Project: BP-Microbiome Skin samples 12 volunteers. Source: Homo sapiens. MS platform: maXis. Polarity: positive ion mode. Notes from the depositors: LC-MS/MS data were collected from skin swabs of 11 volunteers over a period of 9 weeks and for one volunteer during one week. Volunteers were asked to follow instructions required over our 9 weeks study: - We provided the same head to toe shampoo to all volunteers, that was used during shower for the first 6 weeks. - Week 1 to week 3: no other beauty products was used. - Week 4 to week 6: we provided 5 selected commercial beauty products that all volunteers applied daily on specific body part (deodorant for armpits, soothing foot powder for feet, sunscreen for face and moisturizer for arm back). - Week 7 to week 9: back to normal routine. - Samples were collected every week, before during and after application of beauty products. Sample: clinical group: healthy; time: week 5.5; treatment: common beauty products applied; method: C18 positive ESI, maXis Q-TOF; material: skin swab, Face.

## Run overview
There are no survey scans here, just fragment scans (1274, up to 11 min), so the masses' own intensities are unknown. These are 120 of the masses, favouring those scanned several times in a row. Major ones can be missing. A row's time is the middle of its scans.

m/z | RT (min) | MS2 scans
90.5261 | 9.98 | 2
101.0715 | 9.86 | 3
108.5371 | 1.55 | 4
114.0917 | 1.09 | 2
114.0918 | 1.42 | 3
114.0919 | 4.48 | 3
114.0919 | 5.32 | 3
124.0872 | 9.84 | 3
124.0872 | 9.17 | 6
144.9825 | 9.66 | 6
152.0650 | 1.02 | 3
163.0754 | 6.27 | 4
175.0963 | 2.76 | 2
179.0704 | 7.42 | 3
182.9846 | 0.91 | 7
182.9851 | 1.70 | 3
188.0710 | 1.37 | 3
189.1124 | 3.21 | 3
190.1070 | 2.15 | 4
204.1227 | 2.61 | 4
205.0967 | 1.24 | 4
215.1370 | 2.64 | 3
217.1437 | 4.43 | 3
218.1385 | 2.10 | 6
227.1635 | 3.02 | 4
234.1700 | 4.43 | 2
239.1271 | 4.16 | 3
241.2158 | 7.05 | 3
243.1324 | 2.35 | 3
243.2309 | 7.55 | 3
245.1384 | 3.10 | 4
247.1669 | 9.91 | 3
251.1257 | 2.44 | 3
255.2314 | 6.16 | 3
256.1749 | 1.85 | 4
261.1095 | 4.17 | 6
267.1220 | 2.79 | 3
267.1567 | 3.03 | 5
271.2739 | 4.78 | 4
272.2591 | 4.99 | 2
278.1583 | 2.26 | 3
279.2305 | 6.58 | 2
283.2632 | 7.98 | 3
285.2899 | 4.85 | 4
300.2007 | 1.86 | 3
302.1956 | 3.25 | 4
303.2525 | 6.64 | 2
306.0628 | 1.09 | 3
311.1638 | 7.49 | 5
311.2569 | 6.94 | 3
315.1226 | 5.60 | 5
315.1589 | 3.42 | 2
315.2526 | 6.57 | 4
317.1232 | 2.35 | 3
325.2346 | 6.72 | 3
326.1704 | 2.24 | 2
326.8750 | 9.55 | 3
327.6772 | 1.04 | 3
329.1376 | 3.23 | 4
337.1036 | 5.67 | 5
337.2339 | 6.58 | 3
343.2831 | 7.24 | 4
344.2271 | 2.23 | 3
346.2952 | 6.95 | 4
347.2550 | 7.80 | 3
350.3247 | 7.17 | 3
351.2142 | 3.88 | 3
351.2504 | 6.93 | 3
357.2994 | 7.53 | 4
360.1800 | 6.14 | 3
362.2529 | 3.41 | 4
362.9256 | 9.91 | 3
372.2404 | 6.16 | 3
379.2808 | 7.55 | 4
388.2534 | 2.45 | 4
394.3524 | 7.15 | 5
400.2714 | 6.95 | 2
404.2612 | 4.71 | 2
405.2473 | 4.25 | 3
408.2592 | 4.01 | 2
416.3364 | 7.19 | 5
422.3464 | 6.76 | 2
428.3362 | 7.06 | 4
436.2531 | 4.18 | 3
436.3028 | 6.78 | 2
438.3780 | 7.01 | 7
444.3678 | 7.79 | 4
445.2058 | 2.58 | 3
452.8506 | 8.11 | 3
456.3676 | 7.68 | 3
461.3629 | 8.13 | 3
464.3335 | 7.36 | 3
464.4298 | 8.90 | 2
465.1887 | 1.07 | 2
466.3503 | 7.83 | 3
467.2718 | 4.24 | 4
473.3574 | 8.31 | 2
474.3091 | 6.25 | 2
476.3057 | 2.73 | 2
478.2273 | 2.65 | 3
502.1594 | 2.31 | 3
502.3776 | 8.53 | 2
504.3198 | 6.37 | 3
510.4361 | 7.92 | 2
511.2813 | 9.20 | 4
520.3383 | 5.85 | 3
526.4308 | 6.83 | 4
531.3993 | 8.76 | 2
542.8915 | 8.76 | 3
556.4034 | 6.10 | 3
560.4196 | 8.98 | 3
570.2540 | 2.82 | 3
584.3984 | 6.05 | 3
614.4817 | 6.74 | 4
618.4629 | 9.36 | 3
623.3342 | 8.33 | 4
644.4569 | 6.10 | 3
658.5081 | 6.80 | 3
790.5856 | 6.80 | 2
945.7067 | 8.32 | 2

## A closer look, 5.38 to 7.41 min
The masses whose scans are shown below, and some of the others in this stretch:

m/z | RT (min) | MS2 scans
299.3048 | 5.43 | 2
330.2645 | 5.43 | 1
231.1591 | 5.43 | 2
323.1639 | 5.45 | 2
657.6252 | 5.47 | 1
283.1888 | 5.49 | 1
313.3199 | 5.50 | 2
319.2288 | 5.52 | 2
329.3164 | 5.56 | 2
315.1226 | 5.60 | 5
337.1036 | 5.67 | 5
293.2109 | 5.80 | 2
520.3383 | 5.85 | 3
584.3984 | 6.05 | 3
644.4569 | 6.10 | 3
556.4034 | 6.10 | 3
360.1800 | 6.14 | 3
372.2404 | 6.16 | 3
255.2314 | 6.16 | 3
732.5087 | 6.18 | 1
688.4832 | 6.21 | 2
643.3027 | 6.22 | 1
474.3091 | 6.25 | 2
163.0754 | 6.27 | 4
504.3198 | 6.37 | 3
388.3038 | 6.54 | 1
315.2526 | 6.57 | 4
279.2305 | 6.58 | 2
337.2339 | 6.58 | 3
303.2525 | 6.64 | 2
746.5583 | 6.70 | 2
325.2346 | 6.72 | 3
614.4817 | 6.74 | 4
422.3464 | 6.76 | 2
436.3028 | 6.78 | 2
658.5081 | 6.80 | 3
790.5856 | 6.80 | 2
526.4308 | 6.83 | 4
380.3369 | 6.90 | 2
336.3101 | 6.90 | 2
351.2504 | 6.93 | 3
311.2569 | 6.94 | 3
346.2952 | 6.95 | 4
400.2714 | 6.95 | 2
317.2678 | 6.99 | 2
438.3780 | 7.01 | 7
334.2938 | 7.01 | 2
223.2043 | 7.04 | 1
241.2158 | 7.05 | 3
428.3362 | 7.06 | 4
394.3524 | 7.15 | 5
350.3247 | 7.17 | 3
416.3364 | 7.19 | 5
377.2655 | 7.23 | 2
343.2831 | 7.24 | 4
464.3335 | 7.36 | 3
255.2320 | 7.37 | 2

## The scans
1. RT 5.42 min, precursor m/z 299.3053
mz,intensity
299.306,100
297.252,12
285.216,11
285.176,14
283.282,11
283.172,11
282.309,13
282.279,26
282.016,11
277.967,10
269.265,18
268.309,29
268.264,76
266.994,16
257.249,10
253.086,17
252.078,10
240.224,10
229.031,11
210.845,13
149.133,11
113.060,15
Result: Tentative composition C18H39N2O+.

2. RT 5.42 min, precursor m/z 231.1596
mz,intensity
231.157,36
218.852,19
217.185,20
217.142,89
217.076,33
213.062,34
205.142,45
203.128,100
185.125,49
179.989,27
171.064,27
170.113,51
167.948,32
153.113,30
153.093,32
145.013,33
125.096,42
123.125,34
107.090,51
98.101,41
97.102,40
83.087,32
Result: Composition C12H23O4+; not identified further. A better scan would help confirm this.

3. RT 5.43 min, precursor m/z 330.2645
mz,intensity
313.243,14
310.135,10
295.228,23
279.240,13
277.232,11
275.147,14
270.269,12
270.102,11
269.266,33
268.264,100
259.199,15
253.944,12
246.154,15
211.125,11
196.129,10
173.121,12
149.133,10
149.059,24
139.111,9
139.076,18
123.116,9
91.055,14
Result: Tentative composition C18H36NO4+.

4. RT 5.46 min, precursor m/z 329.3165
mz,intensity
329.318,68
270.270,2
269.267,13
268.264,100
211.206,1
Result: Ion C19H41N2O2+, likely [M+H]+ of C19H40N2O2; structure open. (p = 0.96).
Fragment ions: 268.264 C17H34NO+ loss of C2H7NO; 329.318 precursor
Chance of each structure for C19H40N2O2 [M+H]+: N,N-dimethyl-3-(tetradecanoylamino)propan-1-amine oxide, CCCCCCCCCCCCCC(=O)NCCC[N+](C)(C)[O-] 0.46; something else 0.54

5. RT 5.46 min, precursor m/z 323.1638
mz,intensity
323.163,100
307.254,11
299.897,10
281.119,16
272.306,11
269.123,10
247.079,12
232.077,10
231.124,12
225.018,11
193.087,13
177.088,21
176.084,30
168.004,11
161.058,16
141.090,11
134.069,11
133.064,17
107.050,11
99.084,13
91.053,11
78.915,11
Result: Composition C21H23O3+; not identified further. A better scan would help confirm this.

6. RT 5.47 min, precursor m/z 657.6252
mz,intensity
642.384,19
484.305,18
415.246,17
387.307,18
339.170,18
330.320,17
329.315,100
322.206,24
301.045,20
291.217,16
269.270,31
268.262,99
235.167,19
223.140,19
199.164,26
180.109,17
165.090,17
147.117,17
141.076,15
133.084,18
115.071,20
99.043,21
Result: Tentative composition C38H81N4O4+. This ion alone may not settle the call. (p = 0.64).
Fragment ions: 99.043 C5H7O2+; 141.076 C5H9N4O+; 147.117 C11H15+; 165.090 C10H13O2+; 223.140 C7H19N4O4+; 269.270 C15H33N4+; 329.315 C19H41N2O2+

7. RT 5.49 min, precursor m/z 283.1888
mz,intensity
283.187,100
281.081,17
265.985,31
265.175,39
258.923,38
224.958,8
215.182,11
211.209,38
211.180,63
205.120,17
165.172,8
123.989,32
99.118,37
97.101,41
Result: Small ions: 99.118 C7H15+, 97.101 C7H13+.

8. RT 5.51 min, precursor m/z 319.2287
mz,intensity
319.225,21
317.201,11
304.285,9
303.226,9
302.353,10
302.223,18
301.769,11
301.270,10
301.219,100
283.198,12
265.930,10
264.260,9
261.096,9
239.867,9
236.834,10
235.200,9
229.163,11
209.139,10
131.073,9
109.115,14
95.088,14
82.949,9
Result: Tentative composition C20H31O3+. A better scan would help confirm this.

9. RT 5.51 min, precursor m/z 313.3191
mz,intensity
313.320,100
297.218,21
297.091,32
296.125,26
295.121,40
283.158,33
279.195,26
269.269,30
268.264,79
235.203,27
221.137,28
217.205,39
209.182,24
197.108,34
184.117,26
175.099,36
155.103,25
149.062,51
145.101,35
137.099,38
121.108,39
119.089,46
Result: Composition C19H41N2O+; not identified further. A better scan would help confirm this. Some main peaks are unassigned, so the spectrum may be mixed.

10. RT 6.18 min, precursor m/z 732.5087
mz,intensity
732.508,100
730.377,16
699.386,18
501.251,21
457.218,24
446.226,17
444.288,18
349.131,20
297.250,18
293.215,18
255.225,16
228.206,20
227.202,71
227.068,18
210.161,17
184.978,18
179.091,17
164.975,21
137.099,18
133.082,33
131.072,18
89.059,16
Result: Small ions: 89.059 C4H9O2+.

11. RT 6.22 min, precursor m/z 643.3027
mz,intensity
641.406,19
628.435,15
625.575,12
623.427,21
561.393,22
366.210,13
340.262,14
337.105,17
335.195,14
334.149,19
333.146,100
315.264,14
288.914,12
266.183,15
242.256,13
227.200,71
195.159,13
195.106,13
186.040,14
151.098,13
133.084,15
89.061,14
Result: Tentatively Avobenzone, COc1ccc(C(=O)CC(=O)c2ccc(C(C)(C)C)cc2)cc1 (C20H22O3, [2M+Na]+). This ion alone may not settle the call. (p = 0.53).
Fragment ions: 227.200 C14H27O2+; 335.195 C21H28NaO2+

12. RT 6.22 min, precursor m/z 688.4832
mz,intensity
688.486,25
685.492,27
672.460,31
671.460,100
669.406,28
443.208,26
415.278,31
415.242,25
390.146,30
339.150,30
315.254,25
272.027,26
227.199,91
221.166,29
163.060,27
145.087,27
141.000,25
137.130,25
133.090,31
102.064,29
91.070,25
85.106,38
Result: Neutral losses: NH3 to 671.460.

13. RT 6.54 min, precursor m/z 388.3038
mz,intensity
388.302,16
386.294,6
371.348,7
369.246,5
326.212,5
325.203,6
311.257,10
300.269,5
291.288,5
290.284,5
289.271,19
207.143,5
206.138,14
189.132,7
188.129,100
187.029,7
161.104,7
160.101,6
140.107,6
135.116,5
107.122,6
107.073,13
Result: Composition C19H43NNaO5+; not identified further. This ion alone may not settle the call. (p = 0.94).
Fragment ions: 135.116 C10H15+; 140.107 C8H14NO+; 188.129 C9H18NO3+; 206.138 C9H20NO4+; 289.271 C17H37O3+ loss of C2H6NNaO2; 388.302 precursor

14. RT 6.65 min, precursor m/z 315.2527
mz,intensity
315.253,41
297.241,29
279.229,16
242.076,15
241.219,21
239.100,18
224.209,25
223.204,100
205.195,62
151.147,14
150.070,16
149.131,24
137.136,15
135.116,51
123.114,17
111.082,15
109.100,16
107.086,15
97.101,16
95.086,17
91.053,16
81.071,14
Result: Composition C18H35O4+; not identified further. (p = 1.00). Class: Glycerolipids.
Fragment ions: 81.071 C6H9+; 91.053 C7H7+; 95.086 C7H11+; 97.101 C7H13+; 107.086 C8H11+; 109.100 C8H13+; 111.082 C7H11O+; 135.116 C10H15+; 149.131 C11H17+; 151.147 C11H19+; 205.195 C15H25+; 223.204 C15H27O+ loss of C3H8O3; 297.241 C18H33O3+ loss of H2O; 315.253 precursor

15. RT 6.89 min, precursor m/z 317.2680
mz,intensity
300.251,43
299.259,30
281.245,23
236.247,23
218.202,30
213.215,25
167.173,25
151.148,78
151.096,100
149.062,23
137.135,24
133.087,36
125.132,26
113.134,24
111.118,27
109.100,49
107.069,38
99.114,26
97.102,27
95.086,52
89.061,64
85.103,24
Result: Ion C18H37O4+, likely [M+H]+ of C18H36O4; structure open. (p = 0.96).
Fragment ions: 95.086 C7H11+; 97.102 C7H13+; 107.069 C4H11O3+; 109.100 C8H13+; 111.118 C8H15+; 125.132 C9H17+; 151.096 C6H15O4+; 151.148 C11H19+; 281.245 C18H33O2+ loss of 2 H2O; 299.259 C18H35O3+ loss of H2O

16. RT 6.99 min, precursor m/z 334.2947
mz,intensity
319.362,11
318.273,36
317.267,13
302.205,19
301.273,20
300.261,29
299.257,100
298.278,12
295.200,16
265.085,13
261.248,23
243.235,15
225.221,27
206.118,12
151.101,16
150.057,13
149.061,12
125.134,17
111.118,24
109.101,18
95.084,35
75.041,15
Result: Comes out with scan 15, and the two masses fit one molecule, C18H36O4, as [M+H]+ there and [M+NH4]+ here. Likely the lipid MG 15:0 (C18H36O4, [M+NH4]+). (p = 0.74).
Fragment ions: 95.084 C7H11+; 109.101 C8H13+; 111.118 C8H15+; 125.134 C9H17+; 225.221 C15H29O+; 299.257 C18H35O3+ loss of H2O + NH3; 317.267 C18H37O4+ loss of NH3

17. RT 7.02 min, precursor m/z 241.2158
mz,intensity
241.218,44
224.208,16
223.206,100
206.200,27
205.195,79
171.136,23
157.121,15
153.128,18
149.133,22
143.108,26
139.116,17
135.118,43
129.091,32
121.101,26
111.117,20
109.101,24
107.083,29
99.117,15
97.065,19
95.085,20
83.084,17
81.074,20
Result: Composition C15H29O2+; not identified further. (p = 0.98).
Fragment ions: 83.084 C6H11+; 95.085 C7H11+; 97.065 C6H9O+; 99.117 C7H15+; 109.101 C8H13+; 111.117 C8H15+; 121.101 C9H13+; 129.091 C7H13O2+; 153.128 C10H17O+ loss of C5H12O; 157.121 C9H17O2+ loss of C6H12; 171.136 C10H19O2+ loss of C5H10; 205.195 C15H25+ loss of 2 H2O; 223.206 C15H27O+ loss of H2O; 241.218 precursor

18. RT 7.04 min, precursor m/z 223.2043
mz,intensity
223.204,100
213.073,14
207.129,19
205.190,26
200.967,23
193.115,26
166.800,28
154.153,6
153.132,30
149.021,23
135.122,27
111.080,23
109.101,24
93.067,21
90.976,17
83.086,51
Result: Tentative composition C15H27O+. This ion alone may not settle the call.

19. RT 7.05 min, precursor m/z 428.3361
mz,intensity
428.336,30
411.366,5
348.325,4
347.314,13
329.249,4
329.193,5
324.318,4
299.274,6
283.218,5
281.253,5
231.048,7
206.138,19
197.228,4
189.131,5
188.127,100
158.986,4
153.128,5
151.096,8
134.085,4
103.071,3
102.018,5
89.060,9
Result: Tentative composition C24H46NO5+. (p = 0.61).
Fragment ions: 102.018 C3H4NO3+; 151.096 C6H15O4+; 153.128 C10H17O+; 188.127 C9H18NO3+; 197.228 C14H29+; 206.138 C9H20NO4+; 299.274 C22H35+; 347.314 C20H43O4+ loss of C4H3NO; 428.336 precursor

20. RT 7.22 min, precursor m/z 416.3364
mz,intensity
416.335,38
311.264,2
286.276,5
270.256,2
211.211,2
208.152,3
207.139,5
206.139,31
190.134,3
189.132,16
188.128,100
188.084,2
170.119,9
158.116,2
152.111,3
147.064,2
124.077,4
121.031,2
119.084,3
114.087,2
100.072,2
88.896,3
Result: Ion C23H46NO5+, likely [M+H]+ of C23H45NO5; structure open. (p = 0.93).
Fragment ions: 170.119 C9H16NO2+; 188.128 C9H18NO3+; 206.139 C9H20NO4+; 207.139 C13H19O2+; 286.276 C17H36NO2+; 416.335 precursor
Chance of each structure for C23H45NO5 [M+H]+: CCCCCCCCCCCCCC(=O)OCCCNC(=O)C(O)C(C)(C)CO (in silico) 0.14; something else 0.86

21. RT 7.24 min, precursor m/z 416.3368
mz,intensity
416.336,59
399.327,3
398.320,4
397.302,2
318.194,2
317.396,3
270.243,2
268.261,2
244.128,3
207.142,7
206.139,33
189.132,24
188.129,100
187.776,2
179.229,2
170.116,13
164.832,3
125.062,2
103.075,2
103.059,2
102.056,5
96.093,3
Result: Ion C23H46NO5+, likely [M+H]+ of C23H45NO5; structure open. (p = 0.94).
Fragment ions: 102.056 C4H8NO2+; 170.116 C9H16NO2+; 188.129 C9H18NO3+; 206.139 C9H20NO4+; 416.336 precursor
Chance of each structure for C23H45NO5 [M+H]+: CCCCCCCCCCCCCC(=O)OCCCNC(=O)C(O)C(C)(C)CO (in silico) 0.14; something else 0.86

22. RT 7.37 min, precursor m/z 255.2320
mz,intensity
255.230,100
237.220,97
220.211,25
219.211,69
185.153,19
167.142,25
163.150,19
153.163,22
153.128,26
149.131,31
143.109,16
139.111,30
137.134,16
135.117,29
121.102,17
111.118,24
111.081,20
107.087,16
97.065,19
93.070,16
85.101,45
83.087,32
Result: Composition C16H31O2+; not identified further. (p = 1.00).
Fragment ions: 83.087 C6H11+; 85.101 C6H13+; 93.070 C7H9+; 97.065 C6H9O+; 111.081 C7H11O+; 111.118 C8H15+; 121.102 C9H13+; 135.117 C10H15+; 139.111 C9H15O+; 153.128 C10H17O+; 153.163 C11H21+; 167.142 C11H19O+ loss of C5H12O; 185.153 C11H21O2+ loss of C5H10; 219.211 C16H27+ loss of 2 H2O; 237.220 C16H29O+ loss of H2O; 255.230 precursor

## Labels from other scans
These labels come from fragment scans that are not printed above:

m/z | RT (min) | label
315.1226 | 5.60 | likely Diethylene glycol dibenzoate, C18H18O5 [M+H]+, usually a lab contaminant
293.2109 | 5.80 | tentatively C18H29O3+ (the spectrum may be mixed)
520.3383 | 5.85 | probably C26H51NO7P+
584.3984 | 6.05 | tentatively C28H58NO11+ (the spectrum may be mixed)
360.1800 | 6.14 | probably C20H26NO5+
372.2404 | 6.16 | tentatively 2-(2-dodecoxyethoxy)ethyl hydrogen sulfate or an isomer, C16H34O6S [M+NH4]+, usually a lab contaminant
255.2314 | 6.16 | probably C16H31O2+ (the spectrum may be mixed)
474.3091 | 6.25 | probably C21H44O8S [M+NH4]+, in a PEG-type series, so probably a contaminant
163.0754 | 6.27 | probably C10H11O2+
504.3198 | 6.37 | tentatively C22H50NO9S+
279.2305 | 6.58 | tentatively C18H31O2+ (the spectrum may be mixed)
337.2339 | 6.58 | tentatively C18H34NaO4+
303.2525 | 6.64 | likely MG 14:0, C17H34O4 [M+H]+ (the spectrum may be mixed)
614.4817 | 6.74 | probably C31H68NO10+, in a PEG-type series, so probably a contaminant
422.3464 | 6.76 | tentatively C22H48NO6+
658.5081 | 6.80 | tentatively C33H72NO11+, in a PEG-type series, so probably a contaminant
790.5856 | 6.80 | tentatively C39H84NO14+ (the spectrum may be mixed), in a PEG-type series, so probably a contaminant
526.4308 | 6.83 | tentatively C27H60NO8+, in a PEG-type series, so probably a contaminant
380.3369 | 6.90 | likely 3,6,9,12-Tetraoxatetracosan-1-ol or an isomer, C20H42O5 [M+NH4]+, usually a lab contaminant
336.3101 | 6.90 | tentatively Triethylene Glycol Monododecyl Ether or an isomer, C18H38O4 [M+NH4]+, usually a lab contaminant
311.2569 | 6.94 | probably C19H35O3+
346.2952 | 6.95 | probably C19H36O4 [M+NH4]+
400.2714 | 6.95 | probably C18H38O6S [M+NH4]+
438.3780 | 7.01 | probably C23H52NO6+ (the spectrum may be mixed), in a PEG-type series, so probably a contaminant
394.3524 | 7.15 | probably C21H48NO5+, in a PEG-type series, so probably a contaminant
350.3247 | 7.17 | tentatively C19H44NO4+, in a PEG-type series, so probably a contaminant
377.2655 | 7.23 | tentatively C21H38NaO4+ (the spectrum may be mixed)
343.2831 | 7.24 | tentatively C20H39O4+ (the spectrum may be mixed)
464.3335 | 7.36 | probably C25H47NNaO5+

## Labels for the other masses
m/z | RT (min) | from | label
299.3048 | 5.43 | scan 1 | tentatively C18H39N2O+
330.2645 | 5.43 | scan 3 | tentatively C18H36NO4+
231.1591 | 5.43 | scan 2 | probably C12H23O4+
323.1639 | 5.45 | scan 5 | probably C21H23O3+
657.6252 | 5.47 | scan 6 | tentatively C38H81N4O4+
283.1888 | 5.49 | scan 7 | unlabelled
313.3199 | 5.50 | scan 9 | probably C19H41N2O+ (the spectrum may be mixed)
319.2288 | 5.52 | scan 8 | tentatively C20H31O3+
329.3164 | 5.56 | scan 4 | probably C19H40N2O2 [M+H]+
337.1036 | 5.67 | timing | probably [M+Na]+ of the molecule that gives 315.1226 (likely Diethylene glycol dibenzoate), usually a lab contaminant
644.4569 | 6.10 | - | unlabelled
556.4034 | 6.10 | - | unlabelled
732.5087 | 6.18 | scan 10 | unlabelled
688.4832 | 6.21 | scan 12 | unlabelled
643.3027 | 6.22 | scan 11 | tentatively Avobenzone, C20H22O3 [2M+Na]+
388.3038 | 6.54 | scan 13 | probably C19H43NNaO5+
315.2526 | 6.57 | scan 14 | C18H35O4+
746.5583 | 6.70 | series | probably an ethoxylated polymer, in a series 44.026 Da apart in neutral mass
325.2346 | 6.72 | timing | probably [M+Na]+ of the molecule that gives 303.2525 (likely MG 14:0)
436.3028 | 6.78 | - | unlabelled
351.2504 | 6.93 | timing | probably [M+Na]+ of the molecule that gives 346.2952 (C19H36O4)
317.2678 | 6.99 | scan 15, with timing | probably [M+H]+ of the molecule that gives 334.2938 (likely MG 15:0)
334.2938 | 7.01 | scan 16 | likely MG 15:0, C18H36O4 [M+NH4]+
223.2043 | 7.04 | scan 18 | tentatively C15H27O+
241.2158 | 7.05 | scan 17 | C15H29O2+
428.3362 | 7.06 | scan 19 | tentatively C24H46NO5+
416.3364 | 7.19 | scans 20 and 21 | probably C23H45NO5 [M+H]+
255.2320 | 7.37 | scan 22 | C16H31O2+

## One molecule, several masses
- At 5.60 min, 2 masses probably come from one molecule, likely Diethylene glycol dibenzoate (C18H18O5), usually a lab contaminant: 315.1226 [M+H]+ and 337.1036 [M+Na]+.
- At 6.64 min, 2 masses probably come from one molecule, likely MG 14:0 (C17H34O4): 303.2525 [M+H]+ and 325.2346 [M+Na]+.
- At 6.95 min, 2 masses probably come from one molecule, C19H36O4: 346.2952 [M+NH4]+ and 351.2504 [M+Na]+.
- At 7.01 min, 2 masses probably come from one molecule, likely MG 15:0 (C18H36O4): 334.2938 [M+NH4]+ and 317.2678 [M+H]+.